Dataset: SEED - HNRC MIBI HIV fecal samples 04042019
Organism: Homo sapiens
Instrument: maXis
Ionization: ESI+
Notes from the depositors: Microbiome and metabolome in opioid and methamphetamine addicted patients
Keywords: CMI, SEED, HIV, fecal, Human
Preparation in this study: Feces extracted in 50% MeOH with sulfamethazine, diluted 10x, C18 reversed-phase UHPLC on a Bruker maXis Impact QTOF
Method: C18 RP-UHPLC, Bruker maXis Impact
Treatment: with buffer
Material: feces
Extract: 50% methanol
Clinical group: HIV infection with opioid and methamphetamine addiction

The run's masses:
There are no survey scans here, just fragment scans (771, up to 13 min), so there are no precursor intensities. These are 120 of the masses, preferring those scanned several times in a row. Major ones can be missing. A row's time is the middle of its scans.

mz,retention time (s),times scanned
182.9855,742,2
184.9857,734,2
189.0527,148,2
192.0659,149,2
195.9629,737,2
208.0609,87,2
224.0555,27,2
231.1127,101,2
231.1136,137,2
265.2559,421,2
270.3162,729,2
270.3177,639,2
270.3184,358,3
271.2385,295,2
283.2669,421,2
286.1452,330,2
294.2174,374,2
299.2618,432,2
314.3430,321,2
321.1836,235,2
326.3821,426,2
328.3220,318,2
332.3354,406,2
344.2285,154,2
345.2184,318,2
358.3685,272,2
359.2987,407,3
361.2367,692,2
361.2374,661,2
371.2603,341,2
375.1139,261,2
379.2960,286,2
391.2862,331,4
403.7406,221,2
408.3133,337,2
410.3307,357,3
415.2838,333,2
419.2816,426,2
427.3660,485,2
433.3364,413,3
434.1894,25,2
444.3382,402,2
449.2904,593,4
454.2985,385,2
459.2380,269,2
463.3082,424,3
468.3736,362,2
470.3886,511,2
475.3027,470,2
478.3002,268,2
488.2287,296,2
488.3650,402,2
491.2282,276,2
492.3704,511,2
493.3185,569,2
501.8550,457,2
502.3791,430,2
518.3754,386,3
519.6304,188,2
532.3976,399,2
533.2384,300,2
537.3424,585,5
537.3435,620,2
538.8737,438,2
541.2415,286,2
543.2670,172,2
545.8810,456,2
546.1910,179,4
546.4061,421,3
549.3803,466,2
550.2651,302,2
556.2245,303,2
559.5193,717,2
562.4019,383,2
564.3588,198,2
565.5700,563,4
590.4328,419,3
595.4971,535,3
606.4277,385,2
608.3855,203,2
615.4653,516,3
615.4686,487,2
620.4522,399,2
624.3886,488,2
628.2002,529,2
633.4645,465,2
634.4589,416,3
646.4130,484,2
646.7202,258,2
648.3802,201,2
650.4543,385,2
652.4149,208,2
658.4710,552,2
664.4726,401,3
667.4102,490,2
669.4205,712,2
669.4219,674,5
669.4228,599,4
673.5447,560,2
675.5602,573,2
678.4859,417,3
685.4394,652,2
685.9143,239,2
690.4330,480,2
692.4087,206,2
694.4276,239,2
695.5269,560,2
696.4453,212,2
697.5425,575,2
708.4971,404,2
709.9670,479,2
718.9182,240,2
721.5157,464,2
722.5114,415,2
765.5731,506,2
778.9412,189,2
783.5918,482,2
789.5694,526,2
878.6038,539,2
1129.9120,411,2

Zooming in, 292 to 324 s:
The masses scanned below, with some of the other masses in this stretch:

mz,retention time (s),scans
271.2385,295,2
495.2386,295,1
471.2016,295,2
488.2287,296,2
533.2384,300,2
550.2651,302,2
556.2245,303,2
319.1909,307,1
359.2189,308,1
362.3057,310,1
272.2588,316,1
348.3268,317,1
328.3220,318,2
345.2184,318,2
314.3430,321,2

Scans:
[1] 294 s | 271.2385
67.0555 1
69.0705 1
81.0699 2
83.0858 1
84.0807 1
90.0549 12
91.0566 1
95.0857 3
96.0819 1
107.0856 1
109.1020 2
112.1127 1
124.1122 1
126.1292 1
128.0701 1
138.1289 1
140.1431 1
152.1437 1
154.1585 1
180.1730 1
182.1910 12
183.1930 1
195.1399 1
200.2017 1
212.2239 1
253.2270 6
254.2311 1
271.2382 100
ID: Best ion formula, uncertain: C15H31N2O2+. Estimated probability 0.69.
Peak formulas, by exact mass: 271.2382 precursor; 253.2270 C15H29N2O+ loss of H2O; 200.2017 C12H26NO+ loss of C3H5NO; 182.1910 C12H24N+ loss of C3H7NO2; 154.1585 C10H20N+; 152.1437 C10H18N+; 140.1431 C9H18N+; 138.1289 C9H16N+; 128.0701 C6H10NO2+; 126.1292 C8H16N+; 124.1122 C8H14N+; 112.1127 C7H14N+; 109.1020 C8H13+; 107.0856 C8H11+; 96.0819 C6H10N+; 95.0857 C7H11+; 90.0549 C3H8NO2+; 84.0807 C5H10N+; 83.0858 C6H11+; 81.0699 C6H9+; 69.0705 C5H9+; 67.0555 C5H7+

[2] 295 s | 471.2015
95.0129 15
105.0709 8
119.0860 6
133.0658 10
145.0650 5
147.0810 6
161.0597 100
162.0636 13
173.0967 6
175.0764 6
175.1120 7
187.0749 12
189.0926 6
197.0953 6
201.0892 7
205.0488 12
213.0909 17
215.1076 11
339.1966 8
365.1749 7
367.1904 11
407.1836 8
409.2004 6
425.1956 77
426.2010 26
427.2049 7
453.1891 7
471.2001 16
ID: C26H30O8, [M+H]+: Limonin or an isomer (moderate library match). CC1(C)OC2CC(=O)OCC23C1CC(=O)C1(C)C3CCC2(C)C(c3ccoc3)OC(=O)C3OC321.
Peak formulas, by exact mass: 471.2001 precursor; 453.1891 C26H29O7+ loss of H2O; 425.1956 C25H29O6+ loss of CH2O2; 409.2004 C25H29O5+ loss of CH2O3; 407.1836 C25H27O5+ loss of CH2O2 + H2O; 367.1904 C23H27O4+; 365.1749 C23H25O4+; 339.1966 C22H27O3+; 215.1076 C14H15O2+; 213.0909 C14H13O2+; 205.0488 C11H9O4+; 197.0953 C14H13O+; 187.0749 C12H11O2+; 175.0764 C11H11O2+; 161.0597 C10H9O2+; 147.0810 C10H11O+; 145.0650 C10H9O+; 133.0658 C9H9O+; 119.0860 C9H11+; 105.0709 C8H9+; 95.0129 C5H3O2+

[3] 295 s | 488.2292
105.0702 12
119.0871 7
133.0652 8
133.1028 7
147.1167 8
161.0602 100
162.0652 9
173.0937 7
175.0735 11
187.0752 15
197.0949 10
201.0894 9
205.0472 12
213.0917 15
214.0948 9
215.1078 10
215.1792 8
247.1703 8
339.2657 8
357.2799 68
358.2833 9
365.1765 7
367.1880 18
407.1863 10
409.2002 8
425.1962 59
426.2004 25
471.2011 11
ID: Elutes with scan 2, and together they fit one molecule, C26H30O8, as [M+H]+ there and [M+NH4]+ here. [M+NH4]+ of C26H30O8; best candidate, uncertain: Limonin, CC1(C)OC2CC(=O)OCC23C1CC(=O)C1(C)C3CCC2(C)C(c3ccoc3)OC(=O)C3OC321. Estimated probability 0.57.
Structure candidates for C26H30O8 [M+NH4]+, most likely first: Limonin, CC1(C)OC2CC(=O)OCC23C1CC(=O)C1(C)C3CCC2(C)C(c3ccoc3)OC(=O)C3OC321 (0.57); CC1(C)OC2CCC(=O)OC23C1CC(=O)C1(C)C3CCC2(C)C(c3ccoc3)OC(=O)C3OC321 (0.14); CC1(C)OC2CC(=O)OCC23C1CC(=O)C1(C)C3CCC2(C)C(c3ccco3)OC(=O)C3OC321 (0.04); CC1(O)CC2CC(=O)OCC23C1CC(=O)C1(C)C3CCC2(C)C(c3ccoc3)OC(=O)C3OC321 (0.04); something else (0.21)
Peak formulas, by exact mass: 471.2011 C26H31O8+ loss of NH3; 425.1962 C25H29O6+ loss of CH5NO2; 409.2002 C25H29O5+ loss of CH5NO3; 407.1863 C25H27O5+; 365.1765 C23H25O4+; 247.1703 C16H23O2+; 215.1792 C16H23+; 215.1078 C14H15O2+; 213.0917 C14H13O2+; 187.0752 C12H11O2+; 161.0602 C10H9O2+; 147.1167 C11H15+; 133.0652 C9H9O+; 119.0871 C9H11+; 105.0702 C8H9+

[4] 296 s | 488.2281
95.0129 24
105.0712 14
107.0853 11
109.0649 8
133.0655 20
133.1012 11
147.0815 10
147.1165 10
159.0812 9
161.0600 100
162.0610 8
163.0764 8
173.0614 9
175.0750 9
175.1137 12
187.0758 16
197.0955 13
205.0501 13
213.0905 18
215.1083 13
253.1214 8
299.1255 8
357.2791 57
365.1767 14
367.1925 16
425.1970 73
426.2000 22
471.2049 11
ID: Elutes with scan 2, and the two masses fit one molecule, C26H30O8, as [M+H]+ there and [M+NH4]+ here. [M+NH4]+ of C26H30O8; best candidate, uncertain: Limonin, CC1(C)OC2CC(=O)OCC23C1CC(=O)C1(C)C3CCC2(C)C(c3ccoc3)OC(=O)C3OC321. Estimated probability 0.57.
Structure candidates for C26H30O8 [M+NH4]+, most likely first: Limonin, CC1(C)OC2CC(=O)OCC23C1CC(=O)C1(C)C3CCC2(C)C(c3ccoc3)OC(=O)C3OC321 (0.57); CC1(C)OC2CCC(=O)OC23C1CC(=O)C1(C)C3CCC2(C)C(c3ccoc3)OC(=O)C3OC321 (0.14); CC1(C)OC2CC(=O)OCC23C1CC(=O)C1(C)C3CCC2(C)C(c3ccco3)OC(=O)C3OC321 (0.04); CC1(O)CC2CC(=O)OCC23C1CC(=O)C1(C)C3CCC2(C)C(c3ccoc3)OC(=O)C3OC321 (0.04); something else (0.21)
Peak formulas, by exact mass: 471.2049 C26H31O8+ loss of NH3; 425.1970 C25H29O6+ loss of CH5NO2; 367.1925 C23H27O4+; 365.1767 C23H25O4+; 253.1214 C17H17O2+; 215.1083 C14H15O2+; 213.0905 C14H13O2+; 205.0501 C11H9O4+; 197.0955 C14H13O+; 187.0758 C12H11O2+; 175.1137 C12H15O+; 175.0750 C11H11O2+; 173.0614 C11H9O2+; 163.0764 C10H11O2+; 161.0600 C10H9O2+; 159.0812 C11H11O+; 147.1165 C11H15+; 147.0815 C10H11O+; 133.0655 C9H9O+; 109.0649 C7H9O+; 107.0853 C8H11+; 105.0712 C8H9+; 95.0129 C5H3O2+

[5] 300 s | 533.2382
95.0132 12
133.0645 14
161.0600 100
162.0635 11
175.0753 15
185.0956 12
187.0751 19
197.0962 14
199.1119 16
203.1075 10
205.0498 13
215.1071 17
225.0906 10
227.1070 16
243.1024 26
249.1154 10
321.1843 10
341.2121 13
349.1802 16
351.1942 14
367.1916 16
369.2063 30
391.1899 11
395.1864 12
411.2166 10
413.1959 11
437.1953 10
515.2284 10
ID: Tentatively Nomilinic acid, CC(=O)OC(CC(=O)O)C1(C)C(C(C)(C)O)CC(=O)C2(C)C1CCC1(C)C(c3ccoc3)OC(=O)C3OC312 or a related isomer (C28H36O10, [M+H]+). Estimated probability 0.51.
Structure candidates for C28H36O10 [M+H]+, most likely first: Nomilinic acid, CC(=O)OC(CC(=O)O)C1(C)C(C(C)(C)O)CC(=O)C2(C)C1CCC1(C)C(c3ccoc3)OC(=O)C3OC312 (0.42); CC(=O)OC(C)(C)C1C(=O)CC2(C)C(CCC3(C)C(c4ccoc4)OC(=O)C4OC432)C1(C)C(O)CC(=O)O (0.06); CC(=O)OC1CC2C(C)(C)OC(=O)CC(O)C2(C)C2C(O)CC3(C)C(c4ccoc4)OC(=O)C4OC43C12C (0.05); something else (0.47)
Peak formulas, by exact mass: 515.2284 C28H35O9+ loss of H2O; 437.1953 C26H29O6+; 413.1959 C24H29O6+; 411.2166 C25H31O5+; 395.1864 C24H27O5+; 391.1899 C25H27O4+; 369.2063 C23H29O4+; 367.1916 C23H27O4+; 351.1942 C23H27O3+; 349.1802 C23H25O3+; 341.2121 C22H29O3+; 321.1843 C22H25O2+; 243.1024 C15H15O3+; 227.1070 C15H15O2+; 225.0906 C15H13O2+; 215.1071 C14H15O2+; 205.0498 C11H9O4+; 203.1075 C13H15O2+; 199.1119 C14H15O+; 197.0962 C14H13O+; 187.0751 C12H11O2+; 185.0956 C13H13O+; 175.0753 C11H11O2+; 161.0600 C10H9O2+; 133.0645 C9H9O+; 95.0132 C5H3O2+

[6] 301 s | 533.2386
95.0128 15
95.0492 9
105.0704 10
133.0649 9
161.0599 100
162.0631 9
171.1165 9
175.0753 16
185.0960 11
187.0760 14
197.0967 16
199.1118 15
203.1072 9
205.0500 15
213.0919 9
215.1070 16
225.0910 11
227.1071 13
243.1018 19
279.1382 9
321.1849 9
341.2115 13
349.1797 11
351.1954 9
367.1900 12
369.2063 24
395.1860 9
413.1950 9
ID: Tentatively Nomilinic acid, CC(=O)OC(CC(=O)O)C1(C)C(C(C)(C)O)CC(=O)C2(C)C1CCC1(C)C(c3ccoc3)OC(=O)C3OC312 or a related isomer (C28H36O10, [M+H]+). Estimated probability 0.51.
Structure candidates for C28H36O10 [M+H]+, most likely first: Nomilinic acid, CC(=O)OC(CC(=O)O)C1(C)C(C(C)(C)O)CC(=O)C2(C)C1CCC1(C)C(c3ccoc3)OC(=O)C3OC312 (0.42); CC(=O)OC(C)(C)C1C(=O)CC2(C)C(CCC3(C)C(c4ccoc4)OC(=O)C4OC432)C1(C)C(O)CC(=O)O (0.06); CC(=O)OC1CC2C(C)(C)OC(=O)CC(O)C2(C)C2C(O)CC3(C)C(c4ccoc4)OC(=O)C4OC43C12C (0.05); something else (0.47)
Peak formulas, by exact mass: 413.1950 C24H29O6+; 395.1860 C24H27O5+; 369.2063 C23H29O4+; 367.1900 C23H27O4+; 351.1954 C23H27O3+; 349.1797 C23H25O3+; 341.2115 C22H29O3+; 321.1849 C22H25O2+; 279.1382 C19H19O2+; 243.1018 C15H15O3+; 227.1071 C15H15O2+; 225.0910 C15H13O2+; 215.1070 C14H15O2+; 213.0919 C14H13O2+; 205.0500 C11H9O4+; 203.1072 C13H15O2+; 199.1118 C14H15O+; 197.0967 C14H13O+; 187.0760 C12H11O2+; 185.0960 C13H13O+; 175.0753 C11H11O2+; 171.1165 C13H15+; 161.0599 C10H9O2+; 133.0649 C9H9O+; 105.0704 C8H9+; 95.0492 C6H7O+; 95.0128 C5H3O2+

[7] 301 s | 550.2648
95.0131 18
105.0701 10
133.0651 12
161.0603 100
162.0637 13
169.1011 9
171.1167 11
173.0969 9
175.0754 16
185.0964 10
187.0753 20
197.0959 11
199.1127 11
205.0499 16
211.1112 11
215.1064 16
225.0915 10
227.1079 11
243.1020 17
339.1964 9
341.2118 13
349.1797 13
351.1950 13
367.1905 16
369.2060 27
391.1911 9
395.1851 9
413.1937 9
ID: Comes out with scan 5, and together they fit one molecule, C28H36O10, as [M+H]+ there and [M+NH4]+ here. That would make the ion C28H40NO10+.
Structure candidates for C28H36O10 [M+NH4]+, most likely first: Nomilinic acid, CC(=O)OC(CC(=O)O)C1(C)C(C(C)(C)O)CC(=O)C2(C)C1CCC1(C)C(c3ccoc3)OC(=O)C3OC312 (0.33); CC(=O)OC1CC2C(C)(C)OC(=O)CC(O)C2(C)C2C(O)CC3(C)C(c4ccoc4)OC(=O)C4OC43C12C (0.03); something else (0.64)
Peak formulas, by exact mass: 391.1911 C25H27O4+; 369.2060 C23H29O4+; 367.1905 C23H27O4+; 351.1950 C23H27O3+; 341.2118 C22H29O3+; 339.1964 C22H27O3+; 243.1020 C15H15O3+; 227.1079 C15H15O2+; 225.0915 C15H13O2+; 215.1064 C14H15O2+; 211.1112 C15H15O+; 205.0499 C11H9O4+; 199.1127 C14H15O+; 197.0959 C14H13O+; 187.0753 C12H11O2+; 185.0964 C13H13O+; 175.0754 C11H11O2+; 173.0969 C12H13O+; 171.1167 C13H15+; 169.1011 C13H13+; 161.0603 C10H9O2+; 133.0651 C9H9O+; 105.0701 C8H9+; 95.0131 C5H3O2+

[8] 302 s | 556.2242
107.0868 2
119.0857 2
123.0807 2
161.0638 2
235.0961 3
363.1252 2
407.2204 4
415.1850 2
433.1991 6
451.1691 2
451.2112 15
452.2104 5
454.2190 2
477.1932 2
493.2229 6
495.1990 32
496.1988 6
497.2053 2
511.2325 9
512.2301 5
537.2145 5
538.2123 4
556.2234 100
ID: Mass differences fit H2O to 538.2123. Small ions: 119.0857 C9H11+, 107.0868 C8H11+. Ranked ion formulas (unconfirmed): C29H32F2N3O6+, score 0.11; C31H34F3NO3P+, score 0.09. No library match.

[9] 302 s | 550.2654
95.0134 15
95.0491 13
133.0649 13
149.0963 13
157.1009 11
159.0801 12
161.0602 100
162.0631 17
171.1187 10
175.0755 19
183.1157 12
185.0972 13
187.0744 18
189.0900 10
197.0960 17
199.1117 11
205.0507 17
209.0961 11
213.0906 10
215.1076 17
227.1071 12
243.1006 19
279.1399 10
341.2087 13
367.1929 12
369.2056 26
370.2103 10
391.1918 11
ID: Elutes with scan 5, and the two masses fit one molecule, C28H36O10, as [M+H]+ there and [M+NH4]+ here. The ion is then C28H40NO10+.
Structure candidates for C28H36O10 [M+NH4]+, most likely first: Nomilinic acid, CC(=O)OC(CC(=O)O)C1(C)C(C(C)(C)O)CC(=O)C2(C)C1CCC1(C)C(c3ccoc3)OC(=O)C3OC312 (0.33); CC(=O)OC1CC2C(C)(C)OC(=O)CC(O)C2(C)C2C(O)CC3(C)C(c4ccoc4)OC(=O)C4OC43C12C (0.03); something else (0.64)
Peak formulas, by exact mass: 391.1918 C25H27O4+; 369.2056 C23H29O4+; 367.1929 C23H27O4+; 279.1399 C19H19O2+; 243.1006 C15H15O3+; 227.1071 C15H15O2+; 215.1076 C14H15O2+; 213.0906 C14H13O2+; 209.0961 C15H13O+; 205.0507 C11H9O4+; 199.1117 C14H15O+; 197.0960 C14H13O+; 185.0972 C13H13O+; 175.0755 C11H11O2+; 171.1187 C13H15+; 161.0602 C10H9O2+; 159.0801 C11H11O+; 157.1009 C12H13+; 149.0963 C10H13O+; 133.0649 C9H9O+; 95.0491 C6H7O+; 95.0134 C5H3O2+

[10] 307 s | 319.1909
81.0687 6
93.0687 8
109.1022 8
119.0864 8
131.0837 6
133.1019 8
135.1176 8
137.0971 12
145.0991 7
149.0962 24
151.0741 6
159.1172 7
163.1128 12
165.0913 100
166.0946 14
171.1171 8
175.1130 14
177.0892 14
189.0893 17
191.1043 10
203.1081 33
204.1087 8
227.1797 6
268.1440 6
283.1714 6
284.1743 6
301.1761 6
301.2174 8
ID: Ion C19H27O4+, likely [M+H]+ of C19H26O4; structure open. Estimated probability 0.81.
Structure candidates for C19H26O4 [M+H]+, most likely first: Cc1c(C)c2c(c(C)c1O)C=CC(C)(CCCC(C)C(=O)O)O2 (in silico) (0.12); something else (0.88)
Peak formulas, by exact mass: 283.1714 C19H23O2+ loss of 2 H2O; 227.1797 C17H23+ loss of C2H4O4; 203.1081 C13H15O2+; 175.1130 C12H15O+; 171.1171 C13H15+; 165.0913 C10H13O2+; 163.1128 C11H15O+; 159.1172 C12H15+; 149.0962 C10H13O+; 137.0971 C9H13O+; 135.1176 C10H15+; 119.0864 C9H11+; 109.1022 C8H13+

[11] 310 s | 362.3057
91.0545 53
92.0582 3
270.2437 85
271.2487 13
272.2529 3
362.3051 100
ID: Tentatively C[N+](C)(CCCCCCCCCCCCCC(=O)O)Cc1ccccc1 or a related isomer (C23H40NO2, [M]+). Estimated probability 0.60.
Peak formulas, by exact mass: 362.3051 precursor; 270.2437 C16H32NO2+ loss of C7H8; 91.0545 C7H7+

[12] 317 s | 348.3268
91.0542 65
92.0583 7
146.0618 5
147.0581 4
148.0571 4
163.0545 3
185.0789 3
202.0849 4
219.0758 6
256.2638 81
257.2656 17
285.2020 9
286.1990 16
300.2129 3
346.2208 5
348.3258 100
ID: Ranked ion formulas (unconfirmed): C23H42NO+, score 0.77. If right, neutral C23H41NO, [M+H]+. Assuming C23H42NO+: fragments: 256.2638 C16H34NO+, 91.0542 C7H7+. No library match.

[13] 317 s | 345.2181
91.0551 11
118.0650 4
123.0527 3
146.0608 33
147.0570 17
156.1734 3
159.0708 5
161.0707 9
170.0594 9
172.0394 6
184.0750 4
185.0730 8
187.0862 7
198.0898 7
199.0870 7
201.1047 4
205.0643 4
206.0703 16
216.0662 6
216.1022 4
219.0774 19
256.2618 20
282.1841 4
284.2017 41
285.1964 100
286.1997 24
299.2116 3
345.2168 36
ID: Ion C20H29N2O3+, likely [M+H]+ of C20H28N2O3; structure open. Estimated probability 0.84.
Peak formulas, by exact mass: 345.2168 precursor; 285.1964 C18H25N2O+ loss of C2H4O2; 284.2017 C19H26NO+ loss of CH3NO2; 219.0774 C11H11N2O3+; 216.0662 C12H10NO3+; 199.0870 C12H11N2O+; 187.0862 C11H11N2O+; 185.0730 C11H9N2O+; 172.0394 C10H6NO2+; 170.0594 C11H8NO+; 161.0707 C9H9N2O+; 147.0570 C8H7N2O+; 146.0608 C9H8NO+; 91.0551 C7H7+

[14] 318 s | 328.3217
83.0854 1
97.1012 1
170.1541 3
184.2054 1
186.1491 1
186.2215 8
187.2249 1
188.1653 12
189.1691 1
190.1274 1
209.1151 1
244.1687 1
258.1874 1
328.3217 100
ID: Ion C20H42NO2+, likely [M]+ of C20H42NO2; structure open. Estimated probability 0.87.
Structure candidates for C20H41NO2 [M]+, most likely first: 8-[decyl(dimethyl)azaniumyl]octanoate, CCCCCCCCCC[N+](C)(C)CCCCCCCC(=O)[O-] (0.18); something else (0.82)
Peak formulas, by exact mass: 328.3217 precursor; 188.1653 C10H22NO2+; 186.2215 C12H28N+; 186.1491 C10H20NO2+; 184.2054 C12H26N+; 170.1541 C10H20NO+; 97.1012 C7H13+; 83.0854 C6H11+

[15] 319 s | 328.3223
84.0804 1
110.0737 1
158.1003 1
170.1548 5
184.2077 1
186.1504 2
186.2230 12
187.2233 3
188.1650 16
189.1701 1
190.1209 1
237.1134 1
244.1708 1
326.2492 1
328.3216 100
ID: Ion C20H42NO2+, likely [M]+ of C20H42NO2; structure open. Estimated probability 0.87.
Structure candidates for C20H41NO2 [M]+, most likely first: 8-[decyl(dimethyl)azaniumyl]octanoate, CCCCCCCCCC[N+](C)(C)CCCCCCCC(=O)[O-] (0.18); something else (0.82)
Peak formulas, by exact mass: 328.3216 precursor; 188.1650 C10H22NO2+; 186.2230 C12H28N+; 186.1504 C10H20NO2+; 184.2077 C12H26N+; 170.1548 C10H20NO+; 84.0804 C5H10N+

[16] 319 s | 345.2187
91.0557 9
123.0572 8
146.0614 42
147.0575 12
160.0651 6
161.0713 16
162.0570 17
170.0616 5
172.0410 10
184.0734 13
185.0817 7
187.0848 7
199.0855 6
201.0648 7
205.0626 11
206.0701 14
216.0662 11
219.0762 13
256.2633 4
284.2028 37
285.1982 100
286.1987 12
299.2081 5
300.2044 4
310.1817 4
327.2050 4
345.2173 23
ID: Ion C20H29N2O3+, likely [M+H]+ of C20H28N2O3; structure open. Estimated probability 0.85.
Peak formulas, by exact mass: 345.2173 precursor; 310.1817 C20H24NO2+ loss of H2O + NH3; 285.1982 C18H25N2O+ loss of C2H4O2; 284.2028 C19H26NO+ loss of CH3NO2; 219.0762 C11H11N2O3+; 216.0662 C12H10NO3+; 205.0626 C10H9N2O3+; 172.0410 C10H6NO2+; 170.0616 C11H8NO+; 161.0713 C9H9N2O+; 146.0614 C9H8NO+; 91.0557 C7H7+

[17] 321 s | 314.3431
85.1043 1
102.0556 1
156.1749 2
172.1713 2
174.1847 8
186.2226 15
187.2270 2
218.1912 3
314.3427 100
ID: The ion is C20H44NO+. A better scan would help confirm this. Estimated probability 0.97.
Peak formulas, by exact mass: 314.3427 precursor; 186.2226 C12H28N+; 174.1847 C10H24NO+; 172.1713 C10H22NO+; 156.1749 C10H22N+

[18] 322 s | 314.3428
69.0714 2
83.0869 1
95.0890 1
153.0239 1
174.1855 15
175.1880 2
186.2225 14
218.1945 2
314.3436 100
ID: The ion is C20H44NO+. Estimated probability 0.99.
Peak formulas, by exact mass: 314.3436 precursor; 186.2225 C12H28N+; 174.1855 C10H24NO+; 83.0869 C6H11+; 69.0714 C5H9+

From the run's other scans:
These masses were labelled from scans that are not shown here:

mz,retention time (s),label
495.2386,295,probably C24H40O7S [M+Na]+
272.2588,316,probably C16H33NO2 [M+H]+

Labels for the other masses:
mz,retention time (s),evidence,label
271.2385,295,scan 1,tentatively C15H31N2O2+
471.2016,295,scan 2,"tentatively Limonin or an isomer, C26H30O8 [M+H]+"
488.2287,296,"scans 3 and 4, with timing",probably [M+NH4]+ of the molecule that gives 471.2016 (tentatively Limonin or an isomer)
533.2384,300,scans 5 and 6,"tentatively Nomilinic acid or an isomer, C28H36O10 [M+H]+"
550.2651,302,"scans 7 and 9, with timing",probably [M+NH4]+ of the molecule that gives 533.2384 (tentatively Nomilinic acid or an isomer)
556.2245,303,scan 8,unlabelled
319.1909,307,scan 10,probably C19H26O4 [M+H]+
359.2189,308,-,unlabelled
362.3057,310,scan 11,"tentatively C[N+](C)(CCCCCCCCCCCCCC(=O)O)Cc1ccccc1 or an isomer, C23H40NO2 [M]+"
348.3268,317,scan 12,unlabelled
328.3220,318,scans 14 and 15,probably C20H42NO2 [M]+
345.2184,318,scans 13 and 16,probably C20H28N2O3 [M+H]+
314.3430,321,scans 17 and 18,probably C20H44NO+

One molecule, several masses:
- At 295 s, 2 masses probably come from one molecule, tentatively Limonin or an isomer (C26H30O8): 471.2016 [M+H]+ and 488.2287 [M+NH4]+.
- At 300 s, 2 masses probably come from one molecule, tentatively Nomilinic acid or an isomer (C28H36O10): 533.2384 [M+H]+ and 550.2651 [M+NH4]+.